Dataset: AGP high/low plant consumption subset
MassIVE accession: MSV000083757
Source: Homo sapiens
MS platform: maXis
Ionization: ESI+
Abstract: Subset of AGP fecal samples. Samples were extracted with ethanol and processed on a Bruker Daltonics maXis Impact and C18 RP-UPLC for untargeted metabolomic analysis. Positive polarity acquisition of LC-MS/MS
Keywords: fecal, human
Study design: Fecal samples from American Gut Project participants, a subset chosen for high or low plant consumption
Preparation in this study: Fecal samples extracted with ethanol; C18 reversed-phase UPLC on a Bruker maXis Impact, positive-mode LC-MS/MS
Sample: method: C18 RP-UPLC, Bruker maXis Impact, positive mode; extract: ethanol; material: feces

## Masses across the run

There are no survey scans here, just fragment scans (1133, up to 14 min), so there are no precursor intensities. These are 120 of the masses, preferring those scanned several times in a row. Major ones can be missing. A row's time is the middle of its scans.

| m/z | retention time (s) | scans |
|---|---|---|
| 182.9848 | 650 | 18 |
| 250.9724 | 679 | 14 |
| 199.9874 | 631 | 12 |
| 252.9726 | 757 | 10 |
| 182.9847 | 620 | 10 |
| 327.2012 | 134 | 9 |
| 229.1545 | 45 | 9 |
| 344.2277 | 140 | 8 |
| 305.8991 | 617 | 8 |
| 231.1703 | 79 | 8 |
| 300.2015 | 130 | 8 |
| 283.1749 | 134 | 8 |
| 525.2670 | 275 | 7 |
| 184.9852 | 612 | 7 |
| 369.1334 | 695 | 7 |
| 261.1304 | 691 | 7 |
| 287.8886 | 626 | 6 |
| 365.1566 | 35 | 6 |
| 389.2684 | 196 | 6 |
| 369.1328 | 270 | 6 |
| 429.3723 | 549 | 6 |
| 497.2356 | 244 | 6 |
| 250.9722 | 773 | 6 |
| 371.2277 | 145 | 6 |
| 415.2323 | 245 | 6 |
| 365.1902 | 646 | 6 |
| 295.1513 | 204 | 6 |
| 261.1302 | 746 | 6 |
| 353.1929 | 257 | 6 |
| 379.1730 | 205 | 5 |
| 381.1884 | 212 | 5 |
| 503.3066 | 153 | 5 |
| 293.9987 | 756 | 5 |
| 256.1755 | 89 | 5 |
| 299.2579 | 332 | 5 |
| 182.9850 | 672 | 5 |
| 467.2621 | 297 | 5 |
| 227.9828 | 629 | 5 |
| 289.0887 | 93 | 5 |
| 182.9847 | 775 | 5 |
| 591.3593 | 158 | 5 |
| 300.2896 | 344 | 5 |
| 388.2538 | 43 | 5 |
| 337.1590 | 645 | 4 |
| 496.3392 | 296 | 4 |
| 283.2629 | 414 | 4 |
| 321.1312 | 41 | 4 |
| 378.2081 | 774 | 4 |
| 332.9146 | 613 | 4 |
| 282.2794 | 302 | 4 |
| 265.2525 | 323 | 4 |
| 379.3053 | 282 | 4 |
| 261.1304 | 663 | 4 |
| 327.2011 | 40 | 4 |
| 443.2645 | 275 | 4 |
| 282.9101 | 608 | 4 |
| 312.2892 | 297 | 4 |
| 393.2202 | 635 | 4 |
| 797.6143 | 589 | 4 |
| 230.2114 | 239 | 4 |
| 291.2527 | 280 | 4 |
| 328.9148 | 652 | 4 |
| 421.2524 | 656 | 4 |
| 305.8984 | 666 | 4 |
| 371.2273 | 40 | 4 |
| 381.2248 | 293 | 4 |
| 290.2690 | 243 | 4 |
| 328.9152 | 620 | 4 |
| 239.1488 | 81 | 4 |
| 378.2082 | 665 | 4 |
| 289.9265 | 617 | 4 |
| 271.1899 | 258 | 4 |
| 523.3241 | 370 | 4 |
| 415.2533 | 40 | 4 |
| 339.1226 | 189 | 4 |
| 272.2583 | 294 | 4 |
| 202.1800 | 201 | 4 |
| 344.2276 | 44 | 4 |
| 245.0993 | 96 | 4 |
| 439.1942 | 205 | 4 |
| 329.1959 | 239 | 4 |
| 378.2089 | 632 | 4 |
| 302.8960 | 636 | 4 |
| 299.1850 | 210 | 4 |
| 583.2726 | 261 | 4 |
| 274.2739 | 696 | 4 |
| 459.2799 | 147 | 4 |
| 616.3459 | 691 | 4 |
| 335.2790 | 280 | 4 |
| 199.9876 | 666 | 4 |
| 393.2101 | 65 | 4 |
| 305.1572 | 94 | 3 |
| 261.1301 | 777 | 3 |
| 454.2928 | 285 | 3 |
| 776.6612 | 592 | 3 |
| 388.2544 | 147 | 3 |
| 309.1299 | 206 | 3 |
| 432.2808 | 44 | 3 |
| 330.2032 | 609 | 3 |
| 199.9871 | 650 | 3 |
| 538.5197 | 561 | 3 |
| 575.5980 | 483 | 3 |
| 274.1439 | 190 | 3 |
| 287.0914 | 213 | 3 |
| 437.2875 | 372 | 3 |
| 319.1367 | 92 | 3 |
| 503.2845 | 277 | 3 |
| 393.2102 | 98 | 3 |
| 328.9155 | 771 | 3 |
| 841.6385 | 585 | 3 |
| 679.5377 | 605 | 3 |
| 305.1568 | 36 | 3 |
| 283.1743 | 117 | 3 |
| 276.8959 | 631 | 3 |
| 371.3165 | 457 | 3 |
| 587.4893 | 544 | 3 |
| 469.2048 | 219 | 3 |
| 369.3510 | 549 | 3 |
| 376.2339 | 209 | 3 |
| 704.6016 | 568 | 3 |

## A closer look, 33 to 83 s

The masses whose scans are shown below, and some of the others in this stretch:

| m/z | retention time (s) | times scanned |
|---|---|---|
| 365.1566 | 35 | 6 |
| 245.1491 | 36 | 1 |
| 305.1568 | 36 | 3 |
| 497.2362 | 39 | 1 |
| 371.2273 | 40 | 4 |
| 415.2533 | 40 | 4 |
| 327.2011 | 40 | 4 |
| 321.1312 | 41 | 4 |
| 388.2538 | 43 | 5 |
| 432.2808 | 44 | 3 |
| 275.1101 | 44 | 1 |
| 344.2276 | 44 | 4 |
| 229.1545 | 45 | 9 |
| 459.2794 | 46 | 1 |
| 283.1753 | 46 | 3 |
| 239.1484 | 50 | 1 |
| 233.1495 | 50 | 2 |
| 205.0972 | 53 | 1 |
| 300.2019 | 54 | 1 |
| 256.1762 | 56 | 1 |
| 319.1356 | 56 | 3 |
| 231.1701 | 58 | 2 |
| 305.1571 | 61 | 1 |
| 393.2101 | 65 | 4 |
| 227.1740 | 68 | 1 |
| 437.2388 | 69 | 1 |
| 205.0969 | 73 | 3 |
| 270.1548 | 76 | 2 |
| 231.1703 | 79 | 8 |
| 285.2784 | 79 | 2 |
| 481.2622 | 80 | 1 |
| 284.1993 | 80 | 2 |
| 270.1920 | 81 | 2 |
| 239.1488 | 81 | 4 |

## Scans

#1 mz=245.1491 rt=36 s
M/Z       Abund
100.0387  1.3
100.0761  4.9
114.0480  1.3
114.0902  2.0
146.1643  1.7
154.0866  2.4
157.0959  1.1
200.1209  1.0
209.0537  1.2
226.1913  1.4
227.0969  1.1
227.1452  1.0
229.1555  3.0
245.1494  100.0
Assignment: Low-mass fragments fit 100.0387 C4H6NO2+. No formula scored well. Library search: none.

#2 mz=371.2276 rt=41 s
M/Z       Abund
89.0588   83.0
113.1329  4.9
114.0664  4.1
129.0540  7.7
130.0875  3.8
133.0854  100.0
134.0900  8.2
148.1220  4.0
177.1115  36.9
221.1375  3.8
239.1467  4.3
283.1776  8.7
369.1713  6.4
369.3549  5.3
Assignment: Likely Octaethylene glycol, OCCOCCOCCOCCOCCOCCOCCOCCO or a close isomer (C16H34O9, [M+H]+). Confidence 0.89. Class: Organooxygen compounds.
Annotated peaks:
- 89.0588 C4H9O2+
- 113.1329 C8H17+
- 129.0540 C6H9O3+
- 133.0854 C6H13O3+
- 177.1115 C8H17O4+ (C8H18O5 lost)
Candidates for C16H34O9 [M+H]+, with the chance of each:
- Octaethylene glycol, OCCOCCOCCOCCOCCOCCOCCOCCO 0.44
- other 0.56

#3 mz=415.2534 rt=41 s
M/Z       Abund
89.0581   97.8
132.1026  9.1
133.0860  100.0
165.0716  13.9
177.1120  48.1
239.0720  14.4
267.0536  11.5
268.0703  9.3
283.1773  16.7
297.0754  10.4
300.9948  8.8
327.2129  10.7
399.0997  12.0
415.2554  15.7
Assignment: [M+H]+ of C18H38O10, probably Nonaethylene glycol, OCCOCCOCCOCCOCCOCCOCCOCCOCCO.

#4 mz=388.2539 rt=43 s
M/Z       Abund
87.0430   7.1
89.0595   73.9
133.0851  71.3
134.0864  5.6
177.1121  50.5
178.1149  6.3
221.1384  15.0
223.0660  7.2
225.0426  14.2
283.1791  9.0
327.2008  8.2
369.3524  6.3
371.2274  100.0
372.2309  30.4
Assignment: Elutes with scan 2, and together they fit one molecule, C16H34O9, as [M+H]+ there and [M+NH4]+ here. Tentatively Octaethylene glycol, OCCOCCOCCOCCOCCOCCOCCOCCO (C16H34O9, [M+NH4]+). Confidence 0.55.
Annotated peaks:
- 87.0430 C4H7O2+
- 89.0595 C4H9O2+
- 133.0851 C6H13O3+
- 177.1121 C8H17O4+
- 327.2008 C14H31O8+ (C2H7NO lost)
- 371.2274 C16H35O9+ (NH3 lost)
Candidates for C16H34O9 [M+NH4]+, with the chance of each:
- Octaethylene glycol, OCCOCCOCCOCCOCCOCCOCCOCCO 0.55
- other 0.45

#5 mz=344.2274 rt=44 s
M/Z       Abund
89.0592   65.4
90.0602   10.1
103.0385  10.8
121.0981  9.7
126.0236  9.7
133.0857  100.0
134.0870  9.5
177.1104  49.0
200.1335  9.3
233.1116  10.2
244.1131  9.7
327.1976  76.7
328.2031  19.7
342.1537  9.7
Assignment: Tentatively heptaethylene glycol, OCCOCCOCCOCCOCCOCCOCCO (C14H30O8, [M+NH4]+). Confidence 0.56.
Annotated peaks:
- 89.0592 C4H9O2+
- 103.0385 C4H7O3+
- 133.0857 C6H13O3+
Candidates for C14H30O8 [M+NH4]+, with the chance of each:
- heptaethylene glycol, OCCOCCOCCOCCOCCOCCOCCO 0.56
- other 0.44

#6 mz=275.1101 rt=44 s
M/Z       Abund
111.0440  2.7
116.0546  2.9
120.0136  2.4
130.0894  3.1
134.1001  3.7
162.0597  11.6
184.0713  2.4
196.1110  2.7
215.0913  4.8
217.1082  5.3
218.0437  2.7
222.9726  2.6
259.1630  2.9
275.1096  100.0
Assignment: Low-mass fragments fit 111.0440 C6H7O2+. No formula scored well. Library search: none.

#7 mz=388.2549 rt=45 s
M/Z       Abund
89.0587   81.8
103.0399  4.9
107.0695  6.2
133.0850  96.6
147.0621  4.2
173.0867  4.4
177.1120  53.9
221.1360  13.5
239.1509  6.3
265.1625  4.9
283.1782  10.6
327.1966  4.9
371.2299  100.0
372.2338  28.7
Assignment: Comes out with scan 2, and together they fit one molecule, C16H34O9, as [M+H]+ there and [M+NH4]+ here. That would make the ion C16H38NO9+.
Annotated peaks:
- 89.0587 C4H9O2+
- 107.0695 C4H11O3+
- 133.0850 C6H13O3+
- 177.1120 C8H17O4+

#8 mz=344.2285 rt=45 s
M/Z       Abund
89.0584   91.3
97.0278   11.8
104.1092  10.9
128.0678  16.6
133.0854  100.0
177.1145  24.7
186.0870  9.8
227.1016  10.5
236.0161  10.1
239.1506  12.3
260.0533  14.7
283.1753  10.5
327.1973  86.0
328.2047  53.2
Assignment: Ion formula probably C14H34NO8+. A better scan would help confirm this. Confidence 0.86.
Annotated peaks:
- 89.0584 C4H9O2+
- 97.0278 C5H5O2+
- 133.0854 C6H13O3+
- 177.1145 C11H15NO+•
- 239.1506 C13H21NO3+•

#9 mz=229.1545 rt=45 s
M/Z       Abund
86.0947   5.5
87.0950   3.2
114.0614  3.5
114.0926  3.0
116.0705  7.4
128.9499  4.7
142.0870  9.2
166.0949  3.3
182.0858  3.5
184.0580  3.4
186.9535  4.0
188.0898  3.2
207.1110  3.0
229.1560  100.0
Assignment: Low-mass fragments fit 116.0705 C5H10NO2+. No formula scored well. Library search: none.

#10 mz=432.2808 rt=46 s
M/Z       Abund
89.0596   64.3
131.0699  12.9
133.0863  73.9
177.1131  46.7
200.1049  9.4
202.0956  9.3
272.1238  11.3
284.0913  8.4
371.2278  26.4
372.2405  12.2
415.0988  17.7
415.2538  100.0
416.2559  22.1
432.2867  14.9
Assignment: Comes out with scan 3, and together they fit one molecule, C18H38O10, as [M+H]+ there and [M+NH4]+ here. So this ion is probably C18H42NO10+.
Annotated peaks:
- 89.0596 C4H9O2+
- 131.0699 C6H11O3+
- 133.0863 C6H13O3+
- 415.2538 C18H39O10+ (NH3 lost)

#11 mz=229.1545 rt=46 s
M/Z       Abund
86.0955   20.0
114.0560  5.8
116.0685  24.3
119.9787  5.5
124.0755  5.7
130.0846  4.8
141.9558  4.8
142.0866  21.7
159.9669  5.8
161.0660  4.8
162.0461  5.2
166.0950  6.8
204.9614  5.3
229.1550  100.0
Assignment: Ion formula probably C11H21N2O3+. A better scan would help confirm this.

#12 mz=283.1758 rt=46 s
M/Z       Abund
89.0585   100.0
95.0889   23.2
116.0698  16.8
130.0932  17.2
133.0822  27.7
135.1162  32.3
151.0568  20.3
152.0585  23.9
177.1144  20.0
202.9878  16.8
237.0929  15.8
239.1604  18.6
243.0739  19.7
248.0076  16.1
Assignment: Ion formula probably C12H27O7+. A better scan would help confirm this. Some main peaks are unassigned, so the spectrum may be mixed.

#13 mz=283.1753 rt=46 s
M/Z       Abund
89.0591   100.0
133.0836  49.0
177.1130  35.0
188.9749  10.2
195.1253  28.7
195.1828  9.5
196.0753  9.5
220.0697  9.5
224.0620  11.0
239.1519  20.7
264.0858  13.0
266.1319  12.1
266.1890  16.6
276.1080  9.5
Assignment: Tentatively Hexaethylene glycol, OCCOCCOCCOCCOCCOCCO (C12H26O7, [M+H]+).

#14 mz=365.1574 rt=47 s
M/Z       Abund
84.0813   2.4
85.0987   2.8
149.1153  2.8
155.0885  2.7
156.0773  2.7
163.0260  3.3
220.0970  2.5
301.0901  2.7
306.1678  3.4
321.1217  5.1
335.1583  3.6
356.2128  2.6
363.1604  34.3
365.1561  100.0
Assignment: Ion formula probably C15H21N6O5+. This spectrum alone may not be enough to confirm it.

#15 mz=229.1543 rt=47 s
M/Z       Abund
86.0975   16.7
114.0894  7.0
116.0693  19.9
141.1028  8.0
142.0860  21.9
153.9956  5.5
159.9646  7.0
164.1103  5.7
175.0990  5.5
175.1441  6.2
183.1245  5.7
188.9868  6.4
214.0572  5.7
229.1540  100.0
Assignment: Ion formula probably C11H21N2O3+.

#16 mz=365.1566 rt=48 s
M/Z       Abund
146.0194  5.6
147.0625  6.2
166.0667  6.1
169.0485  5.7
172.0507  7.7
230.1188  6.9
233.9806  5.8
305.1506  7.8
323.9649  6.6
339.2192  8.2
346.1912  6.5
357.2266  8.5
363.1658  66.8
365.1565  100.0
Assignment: No formula scored well. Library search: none.

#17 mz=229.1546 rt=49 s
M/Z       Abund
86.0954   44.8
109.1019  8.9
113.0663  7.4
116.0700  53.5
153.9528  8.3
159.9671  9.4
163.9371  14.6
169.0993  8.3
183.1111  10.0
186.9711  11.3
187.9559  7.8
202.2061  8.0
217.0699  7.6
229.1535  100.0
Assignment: Ion C11H21N2O3+, likely [M+H]+ of C11H20N2O3; structure open.

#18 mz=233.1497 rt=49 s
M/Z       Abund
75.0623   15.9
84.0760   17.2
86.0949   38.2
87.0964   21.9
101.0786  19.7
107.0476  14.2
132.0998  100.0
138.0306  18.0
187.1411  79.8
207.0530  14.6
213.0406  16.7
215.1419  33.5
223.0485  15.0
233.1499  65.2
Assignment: Ion formula probably C10H21N2O4+. Some main peaks are unassigned, so the spectrum may be mixed.

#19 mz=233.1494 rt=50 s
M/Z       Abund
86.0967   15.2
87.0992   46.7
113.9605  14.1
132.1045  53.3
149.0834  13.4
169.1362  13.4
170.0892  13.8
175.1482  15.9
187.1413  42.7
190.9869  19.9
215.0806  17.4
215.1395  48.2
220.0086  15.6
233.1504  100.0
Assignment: No formula scored well. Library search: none.

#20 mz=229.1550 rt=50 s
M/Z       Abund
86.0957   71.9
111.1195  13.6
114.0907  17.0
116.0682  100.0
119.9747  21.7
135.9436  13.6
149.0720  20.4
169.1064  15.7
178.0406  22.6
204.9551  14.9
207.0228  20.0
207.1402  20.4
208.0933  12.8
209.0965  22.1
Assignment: Low-mass fragments fit 114.0907 C6H12NO+, 86.0957 C5H12N+. No formula scored well. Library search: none.

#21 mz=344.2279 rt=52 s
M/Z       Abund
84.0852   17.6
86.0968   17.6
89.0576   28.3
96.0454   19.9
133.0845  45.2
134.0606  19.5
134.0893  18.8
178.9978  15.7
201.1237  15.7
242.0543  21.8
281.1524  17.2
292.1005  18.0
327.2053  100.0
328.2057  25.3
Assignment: Ion formula probably C14H34NO8+. A better scan would help confirm this. Some main peaks are unassigned, so the spectrum may be mixed.

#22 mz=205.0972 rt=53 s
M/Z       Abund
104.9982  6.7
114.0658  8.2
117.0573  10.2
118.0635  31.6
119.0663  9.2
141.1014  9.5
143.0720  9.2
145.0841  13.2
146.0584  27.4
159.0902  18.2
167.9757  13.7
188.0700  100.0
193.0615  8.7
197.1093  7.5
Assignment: [M+H]+ of C11H12N2O2, probably Tryptophan, NC(Cc1c[nH]c2ccccc12)C(=O)O. A better scan would help confirm this. Confidence 0.79.
Annotated peaks:
- 117.0573 C8H7N+•
- 159.0902 C10H11N2+ tryptophan immonium
- 188.0700 C11H10NO2+ (NH3 lost)
Candidates for C11H12N2O2 [M+H]+, with the chance of each:
- Tryptophan, NC(Cc1c[nH]c2ccccc12)C(=O)O 0.79
- other 0.21

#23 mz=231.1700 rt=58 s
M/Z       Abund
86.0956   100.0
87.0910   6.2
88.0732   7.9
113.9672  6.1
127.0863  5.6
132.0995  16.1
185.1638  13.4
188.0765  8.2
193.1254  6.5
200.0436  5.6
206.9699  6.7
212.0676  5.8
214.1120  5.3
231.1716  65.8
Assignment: Mass differences fit CH2O2 to 185.1638. Ranked ion formulas (unconfirmed): C11H23N2O3+ 0.64. The first would be C11H22N2O3 as [M+H]+. Assuming C11H23N2O3+: fragment formulas: 185.1638 C10H21N2O+, 127.0863 C6H11N2O+, 87.0910 C4H11N2+, 86.0956 C5H12N+. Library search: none.

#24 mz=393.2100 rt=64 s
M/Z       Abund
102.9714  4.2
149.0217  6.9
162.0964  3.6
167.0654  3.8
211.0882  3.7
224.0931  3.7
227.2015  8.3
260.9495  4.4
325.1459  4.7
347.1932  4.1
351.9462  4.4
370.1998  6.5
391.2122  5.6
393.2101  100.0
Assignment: Ion formula probably C16H34NaO9+. Another ion of the same compound would help confirm this.

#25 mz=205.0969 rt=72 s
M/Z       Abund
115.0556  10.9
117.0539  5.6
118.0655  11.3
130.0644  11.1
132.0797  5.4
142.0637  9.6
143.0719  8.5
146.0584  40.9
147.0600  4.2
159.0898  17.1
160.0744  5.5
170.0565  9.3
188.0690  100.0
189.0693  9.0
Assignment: [M+H]+ of C11H12N2O2, probably Tryptophan, NC(Cc1c[nH]c2ccccc12)C(=O)O. A better scan would help confirm this. Confidence 0.84.
Annotated peaks:
- 118.0655 C8H8N+ (*c1c[nH]c2ccccc12)
- 130.0644 C9H8N+ indolylmethyl (quinolinium)
- 132.0797 C9H10N+ (*Cc1c[nH]c2ccccc12)
- 142.0637 C10H8N+ (CH5NO2 lost)
- 160.0744 C10H10NO+ (CH3NO lost)
- 188.0690 C11H10NO2+ (NH3 lost)
Candidates for C11H12N2O2 [M+H]+, with the chance of each:
- Tryptophan, NC(Cc1c[nH]c2ccccc12)C(=O)O 0.84
- other 0.16

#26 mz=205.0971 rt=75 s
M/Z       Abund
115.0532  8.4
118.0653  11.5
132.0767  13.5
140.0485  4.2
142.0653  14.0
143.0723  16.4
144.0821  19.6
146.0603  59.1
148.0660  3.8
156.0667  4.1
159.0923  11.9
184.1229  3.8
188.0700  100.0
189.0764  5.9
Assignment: C11H12N2O2, seen as [M+H]+. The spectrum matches Tryptophan, NC(Cc1c[nH]c2ccccc12)C(=O)O (MSI level 2).
Annotated peaks:
- 115.0532 C9H7+ (C2H6N2O2 lost)
- 118.0653 C8H8N+ (*c1c[nH]c2ccccc12)
- 142.0653 C10H8N+ (CH5NO2 lost)
- 143.0723 C10H9N+•
- 146.0603 C9H8NO+ (C2H5NO lost)
- 188.0700 C11H10NO2+ (NH3 lost)

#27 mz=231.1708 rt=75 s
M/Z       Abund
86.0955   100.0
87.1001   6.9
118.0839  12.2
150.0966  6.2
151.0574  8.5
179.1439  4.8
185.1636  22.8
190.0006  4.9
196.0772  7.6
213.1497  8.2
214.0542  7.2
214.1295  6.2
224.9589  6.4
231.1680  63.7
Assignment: Ion C11H23N2O3+, likely [M+H]+ of C11H22N2O3; structure open. Confidence 0.87. Class: Carboxylic acids and derivatives.
Annotated peaks:
- 86.0955 C5H12N+ (C6H11NO3 lost)
- 185.1636 C10H21N2O+ (CH2O2 lost)
- 231.1680 C11H23N2O3+ precursor
Candidates for C11H22N2O3 [M+H]+, with the chance of each:
- H-Ile-Val-OH, CCC(C)C(N)C(=O)NC(C(=O)O)C(C)C 0.10
- Leucylvaline, CC(C)CC(N)C(=O)NC(C(=O)O)C(C)C 0.05
- other 0.85

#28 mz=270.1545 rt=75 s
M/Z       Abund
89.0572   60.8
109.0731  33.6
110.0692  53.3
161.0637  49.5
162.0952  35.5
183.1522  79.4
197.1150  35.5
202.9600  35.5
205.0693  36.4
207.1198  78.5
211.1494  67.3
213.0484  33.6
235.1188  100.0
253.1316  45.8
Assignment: No formula scored well. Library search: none.

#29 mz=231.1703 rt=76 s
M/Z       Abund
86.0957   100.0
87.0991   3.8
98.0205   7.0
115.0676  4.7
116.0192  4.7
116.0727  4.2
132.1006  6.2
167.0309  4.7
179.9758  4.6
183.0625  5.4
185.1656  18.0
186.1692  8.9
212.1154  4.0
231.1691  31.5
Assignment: Ion C11H23N2O3+, likely [M+H]+ of C11H22N2O3; structure open. A better scan would help confirm this. Confidence 0.81.
Annotated peaks:
- 86.0957 C5H12N+ (C6H11NO3 lost)
- 132.1006 C6H14NO2+ (C5H9NO lost)
- 231.1691 C11H23N2O3+ precursor
Candidates for C11H22N2O3 [M+H]+, with the chance of each:
- H-Ile-Val-OH, CCC(C)C(N)C(=O)NC(C(=O)O)C(C)C 0.08
- Leucylvaline, CC(C)CC(N)C(=O)NC(C(=O)O)C(C)C 0.04
- other 0.88

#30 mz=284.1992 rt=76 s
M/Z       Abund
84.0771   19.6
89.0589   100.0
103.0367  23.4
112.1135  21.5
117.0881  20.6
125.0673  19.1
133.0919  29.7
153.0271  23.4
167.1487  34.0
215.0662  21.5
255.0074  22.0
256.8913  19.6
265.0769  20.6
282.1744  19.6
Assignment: No formula scored well. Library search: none.

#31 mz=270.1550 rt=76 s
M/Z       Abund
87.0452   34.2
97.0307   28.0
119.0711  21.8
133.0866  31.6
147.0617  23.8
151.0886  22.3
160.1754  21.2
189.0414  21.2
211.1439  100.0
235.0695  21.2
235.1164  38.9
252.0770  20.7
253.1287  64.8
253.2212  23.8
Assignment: Mass differences fit NH3 to 253.1287, H2O + NH3 to 235.1164. No formula scored well. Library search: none.

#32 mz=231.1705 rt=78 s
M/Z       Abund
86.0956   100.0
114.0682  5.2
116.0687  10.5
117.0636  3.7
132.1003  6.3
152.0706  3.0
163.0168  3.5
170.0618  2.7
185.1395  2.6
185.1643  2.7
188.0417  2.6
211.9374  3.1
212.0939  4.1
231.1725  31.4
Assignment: Ion C11H23N2O3+, likely [M+H]+ of C11H22N2O3; structure open. Confidence 0.81. Class: Carboxylic acids and derivatives. A better scan would help confirm this.
Annotated peaks:
- 86.0956 C5H12N+ (C6H11NO3 lost)

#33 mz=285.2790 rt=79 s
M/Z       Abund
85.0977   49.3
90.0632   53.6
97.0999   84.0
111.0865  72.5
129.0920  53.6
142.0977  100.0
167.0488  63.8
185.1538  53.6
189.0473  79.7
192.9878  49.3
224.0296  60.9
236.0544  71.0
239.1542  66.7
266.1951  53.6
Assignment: Ion formula probably C18H37O2+.

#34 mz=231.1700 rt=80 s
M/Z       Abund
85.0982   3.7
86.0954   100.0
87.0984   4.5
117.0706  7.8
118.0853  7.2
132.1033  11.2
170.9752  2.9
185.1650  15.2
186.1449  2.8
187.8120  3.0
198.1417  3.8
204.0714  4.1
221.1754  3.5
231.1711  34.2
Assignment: Ion C11H23N2O3+, likely [M+H]+ of C11H22N2O3; structure open. Confidence 0.81. Class: Carboxylic acids and derivatives. A better scan would help confirm this.
Annotated peaks:
- 86.0954 C5H12N+ (C6H11NO3 lost)
- 118.0853 C5H12NO2+ (C6H11NO lost)
- 185.1650 C10H21N2O+ (CH2O2 lost)
- 231.1711 C11H23N2O3+ precursor

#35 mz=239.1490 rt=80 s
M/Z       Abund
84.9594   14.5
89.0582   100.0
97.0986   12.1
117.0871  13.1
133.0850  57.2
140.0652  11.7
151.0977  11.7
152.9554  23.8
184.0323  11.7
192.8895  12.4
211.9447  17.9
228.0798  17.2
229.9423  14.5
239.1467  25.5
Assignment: The ion is C10H23O6+. A better scan would help confirm this.

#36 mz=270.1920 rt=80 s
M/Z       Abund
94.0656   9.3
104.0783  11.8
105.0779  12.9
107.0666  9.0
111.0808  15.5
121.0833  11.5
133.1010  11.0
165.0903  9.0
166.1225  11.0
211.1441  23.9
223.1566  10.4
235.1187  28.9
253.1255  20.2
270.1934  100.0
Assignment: Low-mass fragments fit 133.1010 C10H13+. No formula scored well. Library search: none.

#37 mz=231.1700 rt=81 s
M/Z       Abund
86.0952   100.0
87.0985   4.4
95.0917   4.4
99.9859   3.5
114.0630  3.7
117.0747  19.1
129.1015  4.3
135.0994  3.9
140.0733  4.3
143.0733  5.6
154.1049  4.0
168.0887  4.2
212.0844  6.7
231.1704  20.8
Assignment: Ion C11H23N2O3+, likely [M+H]+ of C11H22N2O3; structure open. Confidence 0.87.
Annotated peaks:
- 86.0952 C5H12N+ (C6H11NO3 lost)
- 129.1015 C6H13N2O+ (C5H10O2 lost)
- 231.1704 C11H23N2O3+ precursor

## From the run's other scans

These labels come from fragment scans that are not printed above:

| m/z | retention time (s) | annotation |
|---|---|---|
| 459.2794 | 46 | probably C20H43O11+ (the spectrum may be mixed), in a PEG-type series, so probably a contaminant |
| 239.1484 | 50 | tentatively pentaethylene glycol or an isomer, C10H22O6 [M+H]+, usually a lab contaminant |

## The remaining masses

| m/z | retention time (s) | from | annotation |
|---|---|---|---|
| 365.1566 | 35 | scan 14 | tentatively C15H21N6O5+ |
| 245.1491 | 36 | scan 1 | unassigned |
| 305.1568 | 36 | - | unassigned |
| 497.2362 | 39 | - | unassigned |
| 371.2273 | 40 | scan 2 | likely Octaethylene glycol or an isomer, C16H34O9 [M+H]+, usually a lab contaminant |
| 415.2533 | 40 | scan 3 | likely Nonaethylene glycol, C18H38O10 [M+H]+, usually a lab contaminant |
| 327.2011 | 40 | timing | probably [M+H]+ of the molecule that gives 344.2276 (tentatively heptaethylene glycol), usually a lab contaminant |
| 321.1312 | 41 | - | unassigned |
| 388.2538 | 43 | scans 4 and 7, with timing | probably [M+NH4]+ of the molecule that gives 371.2273 (likely Octaethylene glycol or an isomer), usually a lab contaminant |
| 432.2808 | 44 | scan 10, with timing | probably [M+NH4]+ of the molecule that gives 415.2533 (likely Nonaethylene glycol), usually a lab contaminant |
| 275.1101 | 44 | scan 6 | unassigned |
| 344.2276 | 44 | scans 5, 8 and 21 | tentatively heptaethylene glycol, C14H30O8 [M+NH4]+, usually a lab contaminant |
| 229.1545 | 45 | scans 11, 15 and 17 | probably C11H20N2O3 [M+H]+ |
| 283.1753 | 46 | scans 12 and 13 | tentatively Hexaethylene glycol, C12H26O7 [M+H]+, usually a lab contaminant |
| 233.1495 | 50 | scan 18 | tentatively C10H21N2O4+ (the spectrum may be mixed) |
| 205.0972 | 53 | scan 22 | likely Tryptophan, C11H12N2O2 [M+H]+ |
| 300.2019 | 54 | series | likely an ethoxylated polymer, one of a series 44.026 Da apart in neutral mass |
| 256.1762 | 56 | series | likely an ethoxylated polymer, one of a series 44.026 Da apart in neutral mass |
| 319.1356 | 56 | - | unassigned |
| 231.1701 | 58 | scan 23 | unassigned |
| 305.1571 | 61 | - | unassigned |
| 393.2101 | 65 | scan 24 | tentatively C16H34NaO9+ |
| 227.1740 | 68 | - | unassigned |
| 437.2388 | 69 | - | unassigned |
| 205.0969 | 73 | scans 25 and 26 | likely Tryptophan, C11H12N2O2 [M+H]+ |
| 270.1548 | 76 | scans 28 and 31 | unassigned |
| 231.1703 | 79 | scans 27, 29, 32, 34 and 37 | probably C11H22N2O3 [M+H]+ |
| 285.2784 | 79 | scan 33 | tentatively C18H37O2+ |
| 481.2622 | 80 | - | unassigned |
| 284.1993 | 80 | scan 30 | unassigned |
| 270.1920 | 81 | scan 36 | unassigned |
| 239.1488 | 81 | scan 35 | probably C10H23O6+, in a PEG-type series, so probably a contaminant |

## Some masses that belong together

- At 40 s, 2 masses probably come from one molecule, likely Octaethylene glycol or an isomer (C16H34O9), usually a lab contaminant: 371.2273 [M+H]+ and 388.2538 [M+NH4]+.
- At 40 s, 2 masses probably come from one molecule, likely Nonaethylene glycol (C18H38O10), usually a lab contaminant: 415.2533 [M+H]+ and 432.2808 [M+NH4]+.
- At 44 s, 2 masses probably come from one molecule, tentatively heptaethylene glycol (C14H30O8), usually a lab contaminant: 344.2276 [M+NH4]+ and 327.2011 [M+H]+.